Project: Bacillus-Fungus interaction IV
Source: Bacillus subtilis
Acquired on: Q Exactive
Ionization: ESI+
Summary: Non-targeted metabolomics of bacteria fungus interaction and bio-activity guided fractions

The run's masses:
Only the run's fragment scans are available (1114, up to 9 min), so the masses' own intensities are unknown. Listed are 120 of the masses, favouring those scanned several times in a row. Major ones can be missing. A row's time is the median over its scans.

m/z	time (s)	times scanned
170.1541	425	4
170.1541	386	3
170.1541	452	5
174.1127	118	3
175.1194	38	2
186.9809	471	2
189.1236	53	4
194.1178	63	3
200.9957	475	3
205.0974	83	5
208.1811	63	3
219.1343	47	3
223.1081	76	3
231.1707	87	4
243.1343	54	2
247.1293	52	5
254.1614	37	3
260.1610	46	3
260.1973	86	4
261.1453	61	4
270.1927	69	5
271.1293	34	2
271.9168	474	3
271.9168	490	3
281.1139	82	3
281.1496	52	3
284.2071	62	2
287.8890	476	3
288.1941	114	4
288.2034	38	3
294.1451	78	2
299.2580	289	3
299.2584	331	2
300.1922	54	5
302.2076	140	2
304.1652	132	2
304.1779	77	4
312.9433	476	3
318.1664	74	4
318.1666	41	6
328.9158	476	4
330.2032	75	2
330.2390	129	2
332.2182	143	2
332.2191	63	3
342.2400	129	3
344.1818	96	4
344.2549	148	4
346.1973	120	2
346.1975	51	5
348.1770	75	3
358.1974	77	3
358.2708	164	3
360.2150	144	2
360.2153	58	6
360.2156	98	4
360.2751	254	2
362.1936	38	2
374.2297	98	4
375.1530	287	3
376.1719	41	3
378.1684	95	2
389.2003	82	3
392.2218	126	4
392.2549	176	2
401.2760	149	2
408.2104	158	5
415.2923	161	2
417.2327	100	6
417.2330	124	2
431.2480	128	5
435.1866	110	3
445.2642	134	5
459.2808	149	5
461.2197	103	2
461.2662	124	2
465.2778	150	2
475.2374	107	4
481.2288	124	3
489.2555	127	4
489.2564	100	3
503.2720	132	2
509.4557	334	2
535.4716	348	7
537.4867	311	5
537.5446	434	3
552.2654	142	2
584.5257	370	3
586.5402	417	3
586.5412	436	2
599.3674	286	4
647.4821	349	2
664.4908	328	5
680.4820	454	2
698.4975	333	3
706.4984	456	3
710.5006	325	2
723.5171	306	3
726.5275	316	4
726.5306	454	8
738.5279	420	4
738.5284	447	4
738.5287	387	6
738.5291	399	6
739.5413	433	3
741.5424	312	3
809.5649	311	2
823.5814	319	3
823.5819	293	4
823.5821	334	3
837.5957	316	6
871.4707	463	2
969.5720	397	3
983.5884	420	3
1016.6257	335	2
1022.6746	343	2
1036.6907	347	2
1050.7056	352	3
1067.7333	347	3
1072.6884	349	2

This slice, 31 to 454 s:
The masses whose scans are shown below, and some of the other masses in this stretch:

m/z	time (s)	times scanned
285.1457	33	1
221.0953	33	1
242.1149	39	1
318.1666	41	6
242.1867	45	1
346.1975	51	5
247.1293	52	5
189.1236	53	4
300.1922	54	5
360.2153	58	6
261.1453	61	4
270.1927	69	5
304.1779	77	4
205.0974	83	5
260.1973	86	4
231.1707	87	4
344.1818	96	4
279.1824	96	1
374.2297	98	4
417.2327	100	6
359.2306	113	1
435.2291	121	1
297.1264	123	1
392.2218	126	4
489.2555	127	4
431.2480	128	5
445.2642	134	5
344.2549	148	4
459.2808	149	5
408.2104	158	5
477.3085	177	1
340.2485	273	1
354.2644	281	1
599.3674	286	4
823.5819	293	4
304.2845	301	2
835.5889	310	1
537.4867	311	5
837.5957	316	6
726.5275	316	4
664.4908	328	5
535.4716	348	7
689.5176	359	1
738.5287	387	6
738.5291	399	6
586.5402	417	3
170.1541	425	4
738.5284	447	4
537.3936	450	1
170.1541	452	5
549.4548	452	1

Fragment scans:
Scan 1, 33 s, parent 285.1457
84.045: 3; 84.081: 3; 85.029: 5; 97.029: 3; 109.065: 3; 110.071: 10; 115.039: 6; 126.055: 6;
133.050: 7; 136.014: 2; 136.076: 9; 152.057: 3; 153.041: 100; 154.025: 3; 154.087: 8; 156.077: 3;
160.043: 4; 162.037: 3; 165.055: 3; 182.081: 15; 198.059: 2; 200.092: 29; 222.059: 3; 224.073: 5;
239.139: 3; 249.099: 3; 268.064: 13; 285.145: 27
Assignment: Small ions: 154.087 C8H12NO2+, 136.076 C8H10NO+, 126.055 C6H8NO2+, 115.039 C5H7O3+.

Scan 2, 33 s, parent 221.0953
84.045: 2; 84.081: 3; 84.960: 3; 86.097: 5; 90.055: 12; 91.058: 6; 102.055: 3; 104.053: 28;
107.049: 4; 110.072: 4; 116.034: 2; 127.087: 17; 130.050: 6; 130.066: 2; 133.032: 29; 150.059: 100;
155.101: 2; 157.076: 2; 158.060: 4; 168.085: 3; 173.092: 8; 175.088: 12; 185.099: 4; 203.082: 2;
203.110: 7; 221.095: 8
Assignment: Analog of Glycyl-dl-methionine (CSCCC(NC(=O)CN)C(=O)O); mass difference +14.0157, +CH2. Ion C8H17N2O3S+, neutral C8H16N2O3S. The formula is firmer than the structure.
Annotated peaks:
221.095 C8H17N2O3S+ precursor
173.092 C7H13N2O3+
150.059 C5H12NO2S+
133.032 C5H9O2S+
130.050 C5H8NO3+
127.087 C6H11N2O+
104.053 C4H10NS+
102.055 C4H8NO2+
90.055 C3H8NO2+
86.097 C5H12N+
84.081 C5H10N+
84.045 C4H6NO+

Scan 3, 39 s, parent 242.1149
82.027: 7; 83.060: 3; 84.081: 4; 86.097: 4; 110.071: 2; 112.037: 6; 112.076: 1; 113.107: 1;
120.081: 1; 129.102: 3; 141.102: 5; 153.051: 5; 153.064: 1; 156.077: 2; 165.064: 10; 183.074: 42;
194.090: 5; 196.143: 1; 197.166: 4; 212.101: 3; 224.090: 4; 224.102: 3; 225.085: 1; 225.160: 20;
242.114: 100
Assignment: Small ions: 86.097 C5H12N+, 84.081 C5H10N+, 83.060 C4H7N2+.

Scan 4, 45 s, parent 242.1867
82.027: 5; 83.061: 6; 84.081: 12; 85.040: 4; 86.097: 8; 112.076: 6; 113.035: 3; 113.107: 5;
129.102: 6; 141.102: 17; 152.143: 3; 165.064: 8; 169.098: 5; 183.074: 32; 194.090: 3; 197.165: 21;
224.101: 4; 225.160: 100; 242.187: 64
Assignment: C12H24N3O2+; most likely C12H23N3O2 as [M+H]+. No structure assigned.
Annotated peaks:
242.187 C12H24N3O2+ precursor
225.160 C12H21N2O2+
197.165 C11H21N2O+
169.098 C8H13N2O2+
141.102 C7H13N2O+
129.102 C6H13N2O+
113.107 C6H13N2+
112.076 C6H10NO+
86.097 C5H12N+
85.040 C3H5N2O+
84.081 C5H10N+
83.061 C4H7N2+
Structure candidates for C12H23N3O2 [M+H]+, most likely first:
3-(4-aminobutyl)-6-(2-methylpropyl)piperazine-2,5-dione, CC(C)CC1NC(=O)C(CCCCN)NC1=O (0.40)
3-(4-aminobutyl)-6-[(2S)-butan-2-yl]piperazine-2,5-dione, CCC(C)C1NC(=O)C(CCCCN)NC1=O (in silico) (0.10)
other (0.50)

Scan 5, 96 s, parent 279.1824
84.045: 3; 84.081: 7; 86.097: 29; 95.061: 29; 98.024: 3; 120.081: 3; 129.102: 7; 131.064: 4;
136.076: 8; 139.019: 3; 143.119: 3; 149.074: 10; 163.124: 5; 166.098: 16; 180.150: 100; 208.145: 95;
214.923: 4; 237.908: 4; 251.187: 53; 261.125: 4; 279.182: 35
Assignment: Ion formula C14H23N4O2+; adduct and structure open. Another ion of the same compound would help confirm this.
Annotated peaks:
279.182 C14H23N4O2+ precursor
251.187 C13H23N4O+
208.145 C11H18N3O+
180.150 C10H18N3+
166.098 C8H12N3O+
163.124 C10H15N2+
136.076 C8H10NO+
129.102 C6H13N2O+
95.061 C5H7N2+
86.097 C5H12N+
84.081 C5H10N+

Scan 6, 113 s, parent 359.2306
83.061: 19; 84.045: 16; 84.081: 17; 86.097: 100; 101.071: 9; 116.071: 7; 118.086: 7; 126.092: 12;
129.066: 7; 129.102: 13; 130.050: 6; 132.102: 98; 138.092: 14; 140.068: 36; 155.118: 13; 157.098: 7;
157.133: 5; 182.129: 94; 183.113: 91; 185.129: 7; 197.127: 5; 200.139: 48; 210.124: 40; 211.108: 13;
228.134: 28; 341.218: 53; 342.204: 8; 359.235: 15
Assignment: C16H31N4O5+; most likely C16H30N4O5 as [M+H]+. No structure assigned.
Annotated peaks:
342.204 C16H28N3O5+
341.218 C16H29N4O4+
228.134 C10H18N3O3+
211.108 C10H15N2O3+
210.124 C10H16N3O2+
200.139 C9H18N3O2+
185.129 C9H17N2O2+
183.113 C9H15N2O2+
182.129 C9H16N3O+
157.133 C8H17N2O+
157.098 C7H13N2O2+
155.118 C8H15N2O+
138.092 C8H12NO+
132.102 C6H14NO2+
130.050 C5H8NO3+
129.102 C6H13N2O+
129.066 C5H9N2O2+
126.092 C7H12NO+
118.086 C5H12NO2+
116.071 C5H10NO2+
101.071 C4H9N2O+
86.097 C5H12N+
84.081 C5H10N+
84.045 C4H6NO+
83.061 C4H7N2+

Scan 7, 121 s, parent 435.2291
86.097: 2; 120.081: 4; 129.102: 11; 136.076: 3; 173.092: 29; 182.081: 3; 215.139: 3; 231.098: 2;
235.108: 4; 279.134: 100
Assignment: Candidate ion formulas, none certain: C26H31N2O4+ 0.50. Small ions: 173.092 C7H13N2O3+, 129.102 C6H13N2O+.

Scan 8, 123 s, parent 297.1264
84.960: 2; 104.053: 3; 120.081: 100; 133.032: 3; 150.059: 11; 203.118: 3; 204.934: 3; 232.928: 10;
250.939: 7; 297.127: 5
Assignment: [M+H]+ of H-Phe-Met-OH (C14H20N2O3S); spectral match. C(N)(Cc1ccccc1)C(=O)NC(CCSC)C(=O)O.
Annotated peaks:
297.127 C14H21N2O3S+ precursor
203.118 C12H15N2O+
150.059 C5H12NO2S+ (piece *NC(CCSC)C(=O)O)
133.032 C5H9O2S+ (piece *C(CCSC)C(=O)O)
120.081 C8H10N+ phenylalanine immonium
104.053 C4H10NS+

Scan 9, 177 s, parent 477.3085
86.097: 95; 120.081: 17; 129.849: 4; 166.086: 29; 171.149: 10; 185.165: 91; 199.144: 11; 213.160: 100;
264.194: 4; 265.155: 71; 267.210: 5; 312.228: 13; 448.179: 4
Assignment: C25H41N4O5+; most likely C25H40N4O5 as [M+H]+. No structure assigned. Likely class: Polypeptides.
Annotated peaks:
312.228 C16H30N3O3+
267.210 C20H27+
265.155 C14H21N2O3+
213.160 C11H21N2O2+
199.144 C10H19N2O2+
185.165 C10H21N2O+
171.149 C9H19N2O+
166.086 C9H12NO2+
120.081 C8H10N+
86.097 C5H12N+
Structure candidates for C25H40N4O5 [M+H]+, most likely first:
CC(C)CC(N)C(=O)NC(C(=O)NC(C(=O)NC(Cc1ccccc1)C(=O)O)C(C)C)C(C)C (in silico) (0.11)
CCC(C)C(N)C(=O)NC(C(=O)NC(C(=O)NC(Cc1ccccc1)C(=O)O)C(C)C)C(C)C (in silico) (0.07)
other (0.82)

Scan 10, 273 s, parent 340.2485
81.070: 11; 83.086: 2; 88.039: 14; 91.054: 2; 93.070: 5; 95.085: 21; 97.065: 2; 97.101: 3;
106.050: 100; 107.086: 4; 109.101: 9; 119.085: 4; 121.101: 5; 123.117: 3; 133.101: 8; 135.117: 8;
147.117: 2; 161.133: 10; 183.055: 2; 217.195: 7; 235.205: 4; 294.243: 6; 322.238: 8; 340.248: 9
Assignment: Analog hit: FA 15:1 amide of serine | [M+H]+ | delta +12.0000 | +C. Ion C19H34NO4+, neutral C19H33NO4. Treat the relationship as a lead only.
Annotated peaks:
340.248 C19H34NO4+ precursor
322.238 C19H32NO3+
235.205 C16H27O+
217.195 C16H25+
161.133 C12H17+
147.117 C11H15+
135.117 C10H15+
133.101 C10H13+
123.117 C9H15+
121.101 C9H13+
119.085 C9H11+
109.101 C8H13+
107.086 C8H11+
106.050 C3H8NO3+
97.101 C7H13+
97.065 C6H9O+
95.085 C7H11+
93.070 C7H9+
91.054 C7H7+
88.039 C3H6NO2+
83.086 C6H11+
81.070 C6H9+

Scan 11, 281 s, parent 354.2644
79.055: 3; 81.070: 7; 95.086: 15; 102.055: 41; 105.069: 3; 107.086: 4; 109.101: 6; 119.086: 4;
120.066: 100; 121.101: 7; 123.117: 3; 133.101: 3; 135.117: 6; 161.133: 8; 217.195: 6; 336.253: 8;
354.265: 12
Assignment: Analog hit: FA 19:2 amide of threonine | [M+H]+ | delta -42.0470 | -C3H6. Likely C20H35NO4, observed as [M+H]+. Likely change: C3H6 fewer (shorter chain). Treat the relationship as a lead only.
Annotated peaks:
354.265 C20H36NO4+ precursor
336.253 C20H34NO3+
217.195 C16H25+
161.133 C12H17+
135.117 C10H15+
133.101 C10H13+
123.117 C9H15+
121.101 C9H13+
120.066 C4H10NO3+
119.086 C9H11+
109.101 C8H13+
107.086 C8H11+
105.069 C8H9+
102.055 C4H8NO2+
95.086 C7H11+
81.070 C6H9+
79.055 C6H7+

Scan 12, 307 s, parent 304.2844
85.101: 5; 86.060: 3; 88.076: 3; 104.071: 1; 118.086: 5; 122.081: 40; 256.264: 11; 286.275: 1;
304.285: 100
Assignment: Ion formula C17H38NO3+; adduct and structure open. Likely class: Organonitrogen compounds.
Annotated peaks:
304.285 C17H38NO3+ precursor
256.264 C16H34NO+
122.081 C4H12NO3+
118.086 C5H12NO2+
88.076 C4H10NO+
86.060 C4H8NO+
85.101 C6H13+

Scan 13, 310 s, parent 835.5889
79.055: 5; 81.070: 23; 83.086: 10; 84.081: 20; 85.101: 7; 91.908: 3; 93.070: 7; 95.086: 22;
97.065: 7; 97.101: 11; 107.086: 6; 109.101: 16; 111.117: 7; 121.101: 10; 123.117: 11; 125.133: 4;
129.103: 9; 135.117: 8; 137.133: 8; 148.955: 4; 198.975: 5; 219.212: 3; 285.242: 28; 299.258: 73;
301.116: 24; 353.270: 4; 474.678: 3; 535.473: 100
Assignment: Small ions: 137.133 C10H17+, 135.117 C10H15+, 129.103 C6H13N2O+, 123.117 C9H15+, 121.101 C9H13+, 111.117 C8H15+, 109.101 C8H13+, 107.086 C8H11+, 97.101 C7H13+, 97.065 C6H9O+, 95.086 C7H11+, 93.070 C7H9+, 85.101 C6H13+, 84.081 C5H10N+, 83.086 C6H11+, 81.070 C6H9+.

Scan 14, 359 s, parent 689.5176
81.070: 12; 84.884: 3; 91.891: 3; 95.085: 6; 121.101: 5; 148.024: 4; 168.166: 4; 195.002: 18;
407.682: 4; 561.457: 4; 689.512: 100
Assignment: Small ions: 121.101 C9H13+, 95.085 C7H11+, 81.070 C6H9+.

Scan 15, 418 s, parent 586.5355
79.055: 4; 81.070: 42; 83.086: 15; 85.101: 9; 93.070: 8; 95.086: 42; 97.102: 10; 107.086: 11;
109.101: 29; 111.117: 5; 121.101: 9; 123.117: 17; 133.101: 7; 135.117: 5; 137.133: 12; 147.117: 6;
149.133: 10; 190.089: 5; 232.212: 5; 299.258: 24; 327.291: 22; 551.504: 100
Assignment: Small ions: 149.133 C11H17+, 147.117 C11H15+, 137.133 C10H17+, 135.117 C10H15+, 133.101 C10H13+, 123.117 C9H15+, 121.101 C9H13+, 111.117 C8H15+, 109.101 C8H13+, 107.086 C8H11+, 97.102 C7H13+, 95.086 C7H11+, 93.070 C7H9+, 85.101 C6H13+, 83.086 C6H11+, 81.070 C6H9+.

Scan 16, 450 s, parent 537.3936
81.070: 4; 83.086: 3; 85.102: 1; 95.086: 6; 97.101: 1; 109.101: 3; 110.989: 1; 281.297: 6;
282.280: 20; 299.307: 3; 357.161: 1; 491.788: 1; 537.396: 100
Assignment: Candidate ion formulas, none certain: C27H57N2O6S+ 0.82. Assuming C27H57N2O6S+: peaks explained: 299.307 C18H39N2O+, 282.280 C18H36NO+, 281.297 C18H37N2+, 109.101 C8H13+, 97.101 C7H13+, 95.086 C7H11+, 85.102 C6H13+, 83.086 C6H11+, 81.070 C6H9+.

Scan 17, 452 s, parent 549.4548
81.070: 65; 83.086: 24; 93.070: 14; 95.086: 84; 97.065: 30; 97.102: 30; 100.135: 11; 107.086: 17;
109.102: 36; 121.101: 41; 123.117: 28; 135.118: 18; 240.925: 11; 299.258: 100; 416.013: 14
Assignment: Candidate ion formulas, none certain: C34H61O5+ 0.35. Small ions: 135.118 C10H15+, 123.117 C9H15+, 121.101 C9H13+, 109.102 C8H13+, 107.086 C8H11+, 97.102 C7H13+, 95.086 C7H11+, 93.070 C7H9+, 83.086 C6H11+, 81.070 C6H9+.

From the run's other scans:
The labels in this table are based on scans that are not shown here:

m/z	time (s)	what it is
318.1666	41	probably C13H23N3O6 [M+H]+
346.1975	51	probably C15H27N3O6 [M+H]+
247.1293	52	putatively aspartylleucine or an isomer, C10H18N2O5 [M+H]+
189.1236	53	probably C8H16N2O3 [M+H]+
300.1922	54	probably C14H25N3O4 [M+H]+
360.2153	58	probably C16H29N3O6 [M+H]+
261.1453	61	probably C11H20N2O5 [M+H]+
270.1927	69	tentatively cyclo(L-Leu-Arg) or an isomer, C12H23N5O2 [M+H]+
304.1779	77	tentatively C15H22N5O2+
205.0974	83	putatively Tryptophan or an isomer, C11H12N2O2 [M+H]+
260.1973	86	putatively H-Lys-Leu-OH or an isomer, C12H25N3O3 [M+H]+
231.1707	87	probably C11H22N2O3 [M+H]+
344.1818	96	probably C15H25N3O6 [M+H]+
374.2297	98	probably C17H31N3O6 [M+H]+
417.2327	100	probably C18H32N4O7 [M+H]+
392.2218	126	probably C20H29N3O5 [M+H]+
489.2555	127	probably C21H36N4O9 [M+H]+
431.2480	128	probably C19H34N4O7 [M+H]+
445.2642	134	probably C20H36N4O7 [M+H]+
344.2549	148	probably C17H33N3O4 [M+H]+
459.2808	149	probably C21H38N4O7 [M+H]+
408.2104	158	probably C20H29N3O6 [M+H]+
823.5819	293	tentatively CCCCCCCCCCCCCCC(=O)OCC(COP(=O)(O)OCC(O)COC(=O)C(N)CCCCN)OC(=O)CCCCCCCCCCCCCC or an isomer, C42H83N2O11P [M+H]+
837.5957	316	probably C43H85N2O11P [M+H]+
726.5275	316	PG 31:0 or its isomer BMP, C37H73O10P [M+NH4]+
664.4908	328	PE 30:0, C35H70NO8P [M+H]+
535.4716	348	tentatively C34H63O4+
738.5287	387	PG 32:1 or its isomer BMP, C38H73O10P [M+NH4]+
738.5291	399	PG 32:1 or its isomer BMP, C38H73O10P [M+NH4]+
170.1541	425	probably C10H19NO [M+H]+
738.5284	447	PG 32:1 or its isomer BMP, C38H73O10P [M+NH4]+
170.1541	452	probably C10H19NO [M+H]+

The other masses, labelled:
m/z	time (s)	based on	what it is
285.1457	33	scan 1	unlabelled
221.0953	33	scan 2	C8H17N2O3S+
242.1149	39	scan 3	unlabelled
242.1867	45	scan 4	probably C12H23N3O2 [M+H]+
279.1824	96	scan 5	probably C14H23N4O2+
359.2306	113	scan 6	probably C16H30N4O5 [M+H]+
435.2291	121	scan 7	unlabelled
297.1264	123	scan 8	putatively H-Phe-Met-OH, C14H20N2O3S [M+H]+
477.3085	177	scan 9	probably C25H40N4O5 [M+H]+
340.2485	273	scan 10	probably C19H33NO4 [M+H]+
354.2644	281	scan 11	probably C20H35NO4 [M+H]+
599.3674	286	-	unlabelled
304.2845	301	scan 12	C17H38NO3+
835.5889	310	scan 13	unlabelled
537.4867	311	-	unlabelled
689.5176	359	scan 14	unlabelled
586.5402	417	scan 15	unlabelled
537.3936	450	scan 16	unlabelled
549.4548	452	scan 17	unlabelled